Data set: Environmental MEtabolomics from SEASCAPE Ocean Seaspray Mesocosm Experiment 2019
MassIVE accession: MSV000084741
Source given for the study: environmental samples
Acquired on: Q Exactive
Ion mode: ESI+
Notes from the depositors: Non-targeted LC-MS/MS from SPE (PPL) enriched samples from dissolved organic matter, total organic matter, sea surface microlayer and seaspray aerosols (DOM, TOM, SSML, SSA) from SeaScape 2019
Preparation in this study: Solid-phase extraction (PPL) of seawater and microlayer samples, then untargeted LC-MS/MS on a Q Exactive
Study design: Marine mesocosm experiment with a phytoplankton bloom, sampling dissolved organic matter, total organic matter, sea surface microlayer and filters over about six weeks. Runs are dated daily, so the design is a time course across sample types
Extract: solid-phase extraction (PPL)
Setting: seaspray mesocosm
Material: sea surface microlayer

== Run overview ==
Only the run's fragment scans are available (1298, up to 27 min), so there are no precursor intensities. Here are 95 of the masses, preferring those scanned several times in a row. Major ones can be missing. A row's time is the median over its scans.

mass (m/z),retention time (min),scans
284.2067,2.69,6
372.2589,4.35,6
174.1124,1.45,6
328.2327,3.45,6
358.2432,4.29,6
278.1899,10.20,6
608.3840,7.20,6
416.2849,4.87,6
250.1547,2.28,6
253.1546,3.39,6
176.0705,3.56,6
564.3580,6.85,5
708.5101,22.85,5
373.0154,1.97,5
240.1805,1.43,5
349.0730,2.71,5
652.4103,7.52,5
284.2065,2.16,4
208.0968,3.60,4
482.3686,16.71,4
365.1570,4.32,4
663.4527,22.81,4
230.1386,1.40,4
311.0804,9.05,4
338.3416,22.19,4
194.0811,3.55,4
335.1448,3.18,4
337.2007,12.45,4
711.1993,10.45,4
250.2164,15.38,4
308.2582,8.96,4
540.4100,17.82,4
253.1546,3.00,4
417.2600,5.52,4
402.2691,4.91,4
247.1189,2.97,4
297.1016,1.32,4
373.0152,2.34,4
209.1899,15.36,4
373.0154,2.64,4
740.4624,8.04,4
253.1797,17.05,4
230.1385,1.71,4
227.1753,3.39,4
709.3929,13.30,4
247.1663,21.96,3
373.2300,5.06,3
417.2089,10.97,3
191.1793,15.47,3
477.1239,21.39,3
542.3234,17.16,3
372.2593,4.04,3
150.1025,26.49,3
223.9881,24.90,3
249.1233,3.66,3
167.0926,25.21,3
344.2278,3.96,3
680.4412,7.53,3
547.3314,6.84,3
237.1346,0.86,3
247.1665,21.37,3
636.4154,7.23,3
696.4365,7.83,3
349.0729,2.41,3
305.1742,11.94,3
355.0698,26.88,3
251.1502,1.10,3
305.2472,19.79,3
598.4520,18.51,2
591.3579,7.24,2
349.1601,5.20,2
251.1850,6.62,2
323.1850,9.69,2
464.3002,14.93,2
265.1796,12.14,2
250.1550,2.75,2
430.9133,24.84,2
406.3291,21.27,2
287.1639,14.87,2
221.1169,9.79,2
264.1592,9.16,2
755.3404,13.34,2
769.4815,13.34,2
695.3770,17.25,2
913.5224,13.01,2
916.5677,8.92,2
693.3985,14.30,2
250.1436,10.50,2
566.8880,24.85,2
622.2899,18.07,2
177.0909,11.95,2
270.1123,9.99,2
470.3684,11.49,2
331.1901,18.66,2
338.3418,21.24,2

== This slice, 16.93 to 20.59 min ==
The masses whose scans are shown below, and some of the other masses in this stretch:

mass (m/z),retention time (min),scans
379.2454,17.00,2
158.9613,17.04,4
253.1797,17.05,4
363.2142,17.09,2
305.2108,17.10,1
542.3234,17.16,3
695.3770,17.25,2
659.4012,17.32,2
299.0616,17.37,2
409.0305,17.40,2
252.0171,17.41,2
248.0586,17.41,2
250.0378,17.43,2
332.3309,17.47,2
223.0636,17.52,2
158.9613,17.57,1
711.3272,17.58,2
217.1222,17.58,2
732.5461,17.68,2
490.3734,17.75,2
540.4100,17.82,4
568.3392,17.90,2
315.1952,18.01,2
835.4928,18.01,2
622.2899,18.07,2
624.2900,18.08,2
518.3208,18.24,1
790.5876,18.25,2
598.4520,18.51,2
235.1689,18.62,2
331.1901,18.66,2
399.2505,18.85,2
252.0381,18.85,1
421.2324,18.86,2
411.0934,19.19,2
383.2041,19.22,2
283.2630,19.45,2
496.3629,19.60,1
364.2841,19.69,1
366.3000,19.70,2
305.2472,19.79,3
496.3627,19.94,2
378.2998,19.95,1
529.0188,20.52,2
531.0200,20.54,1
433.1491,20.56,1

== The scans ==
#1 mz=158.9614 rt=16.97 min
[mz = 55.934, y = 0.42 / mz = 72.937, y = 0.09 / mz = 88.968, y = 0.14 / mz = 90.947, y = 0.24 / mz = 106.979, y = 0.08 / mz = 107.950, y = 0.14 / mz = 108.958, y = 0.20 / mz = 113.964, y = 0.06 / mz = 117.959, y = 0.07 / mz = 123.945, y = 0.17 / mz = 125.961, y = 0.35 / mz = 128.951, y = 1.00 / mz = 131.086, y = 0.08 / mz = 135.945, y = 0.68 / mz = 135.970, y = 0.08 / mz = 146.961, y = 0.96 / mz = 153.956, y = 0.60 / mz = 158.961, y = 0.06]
Likely salt cluster ion.

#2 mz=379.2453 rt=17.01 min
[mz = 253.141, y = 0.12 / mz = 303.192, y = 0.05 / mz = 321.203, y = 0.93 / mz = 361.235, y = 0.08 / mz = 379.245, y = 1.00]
Likely formula C20H36O5 ([M+Na]+, ion C20H36NaO5+).
Annotated peaks: 253.141 C12H22NaO4+; 303.192 C17H28NaO3+; 321.203 C17H30NaO4+; 361.235 C20H34NaO4+; 379.245 C20H36NaO5+ precursor

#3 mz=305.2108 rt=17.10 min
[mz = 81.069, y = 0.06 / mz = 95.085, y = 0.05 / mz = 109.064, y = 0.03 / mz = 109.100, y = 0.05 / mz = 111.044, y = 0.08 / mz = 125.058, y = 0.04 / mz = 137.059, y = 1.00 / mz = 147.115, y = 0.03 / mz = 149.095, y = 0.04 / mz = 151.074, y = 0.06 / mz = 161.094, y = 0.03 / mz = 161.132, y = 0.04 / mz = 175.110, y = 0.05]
Ion formula C19H29O3+; adduct and structure open.
Annotated peaks: 81.069 C6H9+; 95.085 C7H11+; 109.100 C8H13+; 111.044 C6H7O2+; 137.059 C8H9O2+

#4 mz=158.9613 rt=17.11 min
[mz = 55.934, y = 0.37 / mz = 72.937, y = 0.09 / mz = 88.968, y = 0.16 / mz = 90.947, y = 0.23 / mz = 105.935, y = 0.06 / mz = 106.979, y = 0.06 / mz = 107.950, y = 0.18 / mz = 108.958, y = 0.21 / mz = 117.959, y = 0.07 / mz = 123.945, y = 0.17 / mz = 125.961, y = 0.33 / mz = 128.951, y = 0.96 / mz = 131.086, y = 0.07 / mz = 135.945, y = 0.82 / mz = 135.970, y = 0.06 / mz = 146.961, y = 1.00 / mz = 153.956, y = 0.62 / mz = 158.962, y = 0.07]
Likely salt cluster ion.

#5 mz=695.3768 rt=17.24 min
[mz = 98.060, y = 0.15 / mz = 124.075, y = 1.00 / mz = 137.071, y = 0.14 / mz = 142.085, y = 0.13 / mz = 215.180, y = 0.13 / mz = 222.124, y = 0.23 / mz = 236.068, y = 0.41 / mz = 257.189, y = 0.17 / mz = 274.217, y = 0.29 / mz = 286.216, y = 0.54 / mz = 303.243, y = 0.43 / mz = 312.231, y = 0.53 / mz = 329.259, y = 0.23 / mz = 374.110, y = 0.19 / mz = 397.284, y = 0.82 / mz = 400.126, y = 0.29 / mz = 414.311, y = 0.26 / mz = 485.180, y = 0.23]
Small ions: 137.071 C7H9N2O+, 124.075 C7H10NO+, 98.060 C5H8NO+. Formula: undetermined. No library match.

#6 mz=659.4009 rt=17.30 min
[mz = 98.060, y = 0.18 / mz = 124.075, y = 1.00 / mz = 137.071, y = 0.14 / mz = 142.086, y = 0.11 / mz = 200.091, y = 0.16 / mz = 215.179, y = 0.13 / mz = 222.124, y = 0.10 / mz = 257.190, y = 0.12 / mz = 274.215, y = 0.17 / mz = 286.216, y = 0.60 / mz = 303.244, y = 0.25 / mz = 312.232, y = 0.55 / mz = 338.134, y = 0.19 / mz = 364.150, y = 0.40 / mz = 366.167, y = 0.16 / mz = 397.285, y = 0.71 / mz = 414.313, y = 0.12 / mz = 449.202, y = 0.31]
Small ions: 142.086 C7H12NO2+, 137.071 C7H9N2O+, 124.075 C7H10NO+, 98.060 C5H8NO+. Tentative formulas, best first: C35H55N4O8+, score 0.18. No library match.

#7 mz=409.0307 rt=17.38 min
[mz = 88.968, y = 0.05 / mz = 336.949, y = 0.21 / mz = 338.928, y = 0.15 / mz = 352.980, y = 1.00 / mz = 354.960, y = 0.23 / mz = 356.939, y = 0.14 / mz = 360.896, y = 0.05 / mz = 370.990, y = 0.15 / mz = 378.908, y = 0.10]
Likely inorganic or metal-containing ion.

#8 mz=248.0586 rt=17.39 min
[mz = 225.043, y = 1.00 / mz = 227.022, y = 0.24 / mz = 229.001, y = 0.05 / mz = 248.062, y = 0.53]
Likely siloxane background ion.

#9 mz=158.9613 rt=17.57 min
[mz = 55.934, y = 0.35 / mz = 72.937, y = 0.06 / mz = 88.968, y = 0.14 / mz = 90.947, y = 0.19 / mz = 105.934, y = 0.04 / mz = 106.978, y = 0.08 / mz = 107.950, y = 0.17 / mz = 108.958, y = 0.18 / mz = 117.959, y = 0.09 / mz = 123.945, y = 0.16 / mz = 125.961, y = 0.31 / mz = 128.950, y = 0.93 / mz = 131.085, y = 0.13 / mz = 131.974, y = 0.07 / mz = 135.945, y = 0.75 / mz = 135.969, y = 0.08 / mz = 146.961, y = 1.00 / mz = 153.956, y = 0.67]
Likely salt cluster ion.

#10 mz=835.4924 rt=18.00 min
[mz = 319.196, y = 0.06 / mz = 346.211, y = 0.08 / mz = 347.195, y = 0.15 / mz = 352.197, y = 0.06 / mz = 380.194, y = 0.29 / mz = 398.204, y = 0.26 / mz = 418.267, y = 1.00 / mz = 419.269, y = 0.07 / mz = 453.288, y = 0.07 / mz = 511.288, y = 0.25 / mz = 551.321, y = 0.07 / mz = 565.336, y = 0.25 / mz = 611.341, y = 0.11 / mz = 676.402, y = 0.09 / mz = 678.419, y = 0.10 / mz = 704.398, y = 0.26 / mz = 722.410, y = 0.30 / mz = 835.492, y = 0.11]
Likely formula C43H68N6O9 ([M+Na]+, ion C43H68N6NaO9+). Likely class: Peptidomimetics.
Annotated peaks: 319.196 C13H27N4O5+; 398.204 C20H29N3NaO4+; 704.398 C37H55N5NaO7+; 835.492 C43H68N6NaO9+ precursor

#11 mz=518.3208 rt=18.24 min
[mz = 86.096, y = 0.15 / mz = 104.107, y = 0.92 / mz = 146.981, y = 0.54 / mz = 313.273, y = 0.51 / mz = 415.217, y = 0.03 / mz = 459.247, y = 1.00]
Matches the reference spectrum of LPC 16:0: C24H50NO7P, ion [M+Na]+.
Annotated peaks: 86.096 C5H12N+; 104.107 C5H14NO+; 146.981 C2H5NaO4P+; 313.273 C19H37O3+; 459.247 C21H41NaO7P+

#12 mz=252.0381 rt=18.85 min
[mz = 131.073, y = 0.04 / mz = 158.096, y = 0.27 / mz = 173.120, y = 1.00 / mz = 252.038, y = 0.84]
Likely formula C12H14BrN ([M+H]+, ion C12H15BrN+).
Annotated peaks: 158.096 C11H12N+; 173.120 C12H15N+•; 252.038 C12H15BrN+ precursor
Chance of each structure for C12H14BrN [M+H]+: 6-bromo-2,2,4-trimethyl-1H-quinoline, CC1=CC(C)(C)Nc2ccc(Br)cc21 28%; 7-bromo-2,2,4-trimethyl-1H-quinoline, CC1=CC(C)(C)Nc2cc(Br)ccc21 10%; 8-bromo-2,2,4-trimethyl-1H-quinoline, CC1=CC(C)(C)Nc2c(Br)cccc21 6%; not listed 56%

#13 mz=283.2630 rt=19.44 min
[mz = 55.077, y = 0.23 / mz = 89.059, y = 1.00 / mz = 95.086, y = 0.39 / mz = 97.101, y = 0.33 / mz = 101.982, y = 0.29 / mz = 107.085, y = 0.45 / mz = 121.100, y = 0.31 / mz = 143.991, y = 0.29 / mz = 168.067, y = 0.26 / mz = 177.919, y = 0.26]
Ion formula C18H35O2+; adduct and structure open.
Annotated peaks: 95.086 C7H11+; 97.101 C7H13+; 107.085 C8H11+; 121.100 C9H13+
Chance of each structure for C18H34O2 [M+H]+: 11E-Hexadecenyl acetate, CCCCC=CCCCCCCCCCCOC(C)=O 27%; CCOC(=O)CCCCCCCCC1CCCCCC1 (in silico) 5%; 12Z-Hexadecenyl acetate, CCCC=CCCCCCCCCCCCOC(C)=O 5%; hexyl 6-cyclohexylhexanoate, CCCCCCOC(=O)CCCCCC1CCCCC1 4%; not listed 59%

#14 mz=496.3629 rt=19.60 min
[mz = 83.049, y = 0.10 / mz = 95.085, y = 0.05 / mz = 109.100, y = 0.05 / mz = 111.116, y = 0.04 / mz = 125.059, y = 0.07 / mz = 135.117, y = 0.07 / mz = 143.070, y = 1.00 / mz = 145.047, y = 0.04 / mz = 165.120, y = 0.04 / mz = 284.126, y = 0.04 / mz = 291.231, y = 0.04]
Likely formula C28H46O6 ([M+NH4]+, ion C28H50NO6+).
Annotated peaks: 83.049 C5H7O+; 95.085 C7H11+; 109.100 C8H13+; 111.116 C8H15+; 125.059 C7H9O2+; 135.117 C10H15+; 143.070 C7H11O3+; 291.231 C19H31O2+

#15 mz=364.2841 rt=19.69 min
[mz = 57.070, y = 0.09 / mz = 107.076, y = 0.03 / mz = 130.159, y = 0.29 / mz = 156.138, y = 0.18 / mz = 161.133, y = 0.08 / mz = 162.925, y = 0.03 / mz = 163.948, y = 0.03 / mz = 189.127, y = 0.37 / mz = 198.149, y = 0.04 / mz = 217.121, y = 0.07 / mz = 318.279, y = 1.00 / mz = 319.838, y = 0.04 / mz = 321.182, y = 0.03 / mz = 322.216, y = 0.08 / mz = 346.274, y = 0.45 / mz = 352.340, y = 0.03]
Likely formula C22H37NO3 ([M+H]+, ion C22H38NO3+).
Annotated peaks: 57.070 C4H9+; 130.159 C8H20N+; 156.138 C9H18NO+; 161.133 C12H17+; 189.127 C13H17O+; 318.279 C21H36NO+; 346.274 C22H36NO2+

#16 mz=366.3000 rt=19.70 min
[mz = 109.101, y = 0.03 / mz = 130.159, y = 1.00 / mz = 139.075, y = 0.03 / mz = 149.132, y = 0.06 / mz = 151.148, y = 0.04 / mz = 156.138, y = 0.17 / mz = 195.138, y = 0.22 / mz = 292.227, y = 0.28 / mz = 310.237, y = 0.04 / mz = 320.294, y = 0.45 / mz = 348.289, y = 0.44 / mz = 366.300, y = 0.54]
Likely formula C22H39NO3 ([M+H]+, ion C22H40NO3+).
Annotated peaks: 130.159 C8H20N+; 149.132 C11H17+; 151.148 C11H19+; 156.138 C9H18NO+; 195.138 C12H19O2+; 292.227 C18H30NO2+; 320.294 C21H38NO+; 348.289 C22H38NO2+; 366.300 C22H40NO3+ precursor

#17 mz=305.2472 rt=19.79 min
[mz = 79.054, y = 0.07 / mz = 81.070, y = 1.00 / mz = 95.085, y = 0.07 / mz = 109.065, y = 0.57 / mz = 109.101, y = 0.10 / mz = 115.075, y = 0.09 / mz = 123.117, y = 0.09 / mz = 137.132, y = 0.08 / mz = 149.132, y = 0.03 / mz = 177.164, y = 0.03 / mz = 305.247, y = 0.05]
Ion formula C20H33O2+; adduct and structure open.
Annotated peaks: 79.054 C6H7+; 81.070 C6H9+; 95.085 C7H11+; 109.065 C7H9O+; 109.101 C8H13+; 115.075 C6H11O2+; 123.117 C9H15+; 137.132 C10H17+; 305.247 C20H33O2+ precursor

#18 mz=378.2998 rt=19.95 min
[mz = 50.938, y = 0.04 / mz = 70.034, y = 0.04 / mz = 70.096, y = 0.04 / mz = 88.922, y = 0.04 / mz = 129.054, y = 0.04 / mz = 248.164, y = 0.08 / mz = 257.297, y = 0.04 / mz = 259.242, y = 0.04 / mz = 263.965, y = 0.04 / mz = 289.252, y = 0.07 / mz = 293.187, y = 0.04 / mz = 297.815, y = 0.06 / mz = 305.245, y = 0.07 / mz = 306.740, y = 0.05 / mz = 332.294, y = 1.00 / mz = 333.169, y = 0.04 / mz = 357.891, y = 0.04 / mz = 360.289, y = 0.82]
Ion formula C23H40NO3+; adduct and structure open.
Annotated peaks: 129.054 C6H9O3+; 248.164 C15H22NO2+; 259.242 C19H31+; 289.252 C20H33O+; 332.294 C22H38NO+; 360.289 C23H38NO2+

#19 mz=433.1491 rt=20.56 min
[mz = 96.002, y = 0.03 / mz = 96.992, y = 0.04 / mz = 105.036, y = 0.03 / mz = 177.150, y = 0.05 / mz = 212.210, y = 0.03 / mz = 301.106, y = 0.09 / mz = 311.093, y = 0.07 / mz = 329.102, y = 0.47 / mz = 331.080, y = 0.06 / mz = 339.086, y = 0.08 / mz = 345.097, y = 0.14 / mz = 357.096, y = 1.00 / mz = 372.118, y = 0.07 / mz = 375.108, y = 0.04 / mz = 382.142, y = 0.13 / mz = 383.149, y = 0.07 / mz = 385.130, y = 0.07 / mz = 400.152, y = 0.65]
Likely formula C22H24O9 ([M+H]+, ion C22H25O9+).
Annotated peaks: 301.106 C17H17O5+; 329.102 C18H17O6+; 331.080 C17H15O7+; 339.086 C19H15O6+; 345.097 C18H17O7+; 357.096 C19H17O7+

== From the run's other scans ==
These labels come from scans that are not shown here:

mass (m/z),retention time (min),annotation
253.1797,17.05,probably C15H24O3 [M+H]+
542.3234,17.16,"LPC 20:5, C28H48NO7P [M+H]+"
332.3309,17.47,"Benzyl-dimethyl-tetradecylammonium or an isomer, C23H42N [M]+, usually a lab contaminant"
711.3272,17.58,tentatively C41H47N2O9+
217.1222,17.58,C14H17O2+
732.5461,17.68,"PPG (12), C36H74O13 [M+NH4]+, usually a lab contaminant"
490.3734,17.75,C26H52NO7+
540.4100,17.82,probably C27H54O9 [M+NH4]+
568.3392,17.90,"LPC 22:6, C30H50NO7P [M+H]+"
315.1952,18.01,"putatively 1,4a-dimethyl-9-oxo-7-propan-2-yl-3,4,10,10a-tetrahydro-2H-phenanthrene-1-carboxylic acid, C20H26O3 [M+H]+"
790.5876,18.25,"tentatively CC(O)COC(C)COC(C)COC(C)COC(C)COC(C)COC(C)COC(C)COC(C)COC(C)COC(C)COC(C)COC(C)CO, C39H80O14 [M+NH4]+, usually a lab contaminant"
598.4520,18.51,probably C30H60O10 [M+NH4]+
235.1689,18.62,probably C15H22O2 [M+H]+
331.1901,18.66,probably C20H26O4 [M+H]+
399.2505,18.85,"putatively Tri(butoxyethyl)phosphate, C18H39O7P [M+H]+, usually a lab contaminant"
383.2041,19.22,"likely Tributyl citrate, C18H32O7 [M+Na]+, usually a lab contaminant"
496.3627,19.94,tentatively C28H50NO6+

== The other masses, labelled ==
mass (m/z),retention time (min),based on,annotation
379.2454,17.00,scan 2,probably C20H36O5 [M+Na]+
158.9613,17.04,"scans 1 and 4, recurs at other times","probably a salt cluster ion (perhaps background, or a peak's tail)"
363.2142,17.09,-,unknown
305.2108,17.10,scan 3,C19H29O3+
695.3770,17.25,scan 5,unknown
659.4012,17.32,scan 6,unknown
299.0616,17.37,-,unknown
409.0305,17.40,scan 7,probably an inorganic or metal-containing ion
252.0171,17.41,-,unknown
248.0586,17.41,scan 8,probably a siloxane background ion
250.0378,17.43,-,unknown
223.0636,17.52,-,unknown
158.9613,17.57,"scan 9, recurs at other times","probably a salt cluster ion (perhaps background, or a peak's tail)"
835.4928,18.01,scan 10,probably C43H68N6O9 [M+Na]+
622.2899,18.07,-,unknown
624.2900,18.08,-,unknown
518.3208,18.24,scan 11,"putatively LPC 16:0, C24H50NO7P [M+Na]+"
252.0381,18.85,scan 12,probably C12H14BrN [M+H]+
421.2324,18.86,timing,"probably [M+Na]+ of the molecule that gives 399.2505 (putatively Tri(butoxyethyl)phosphate), usually a lab contaminant"
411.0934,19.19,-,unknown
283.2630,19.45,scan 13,C18H35O2+
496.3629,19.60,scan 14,probably C28H46O6 [M+NH4]+
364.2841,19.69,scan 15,probably C22H37NO3 [M+H]+
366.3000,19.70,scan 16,probably C22H39NO3 [M+H]+
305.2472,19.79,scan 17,C20H33O2+
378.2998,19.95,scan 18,C23H40NO3+
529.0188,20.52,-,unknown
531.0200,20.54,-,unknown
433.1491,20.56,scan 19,probably C22H24O9 [M+H]+

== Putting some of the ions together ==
- At 18.85 min, 2 masses probably come from one molecule, putatively Tri(butoxyethyl)phosphate (C18H39O7P), usually a lab contaminant: 399.2505 [M+H]+ and 421.2324 [M+Na]+.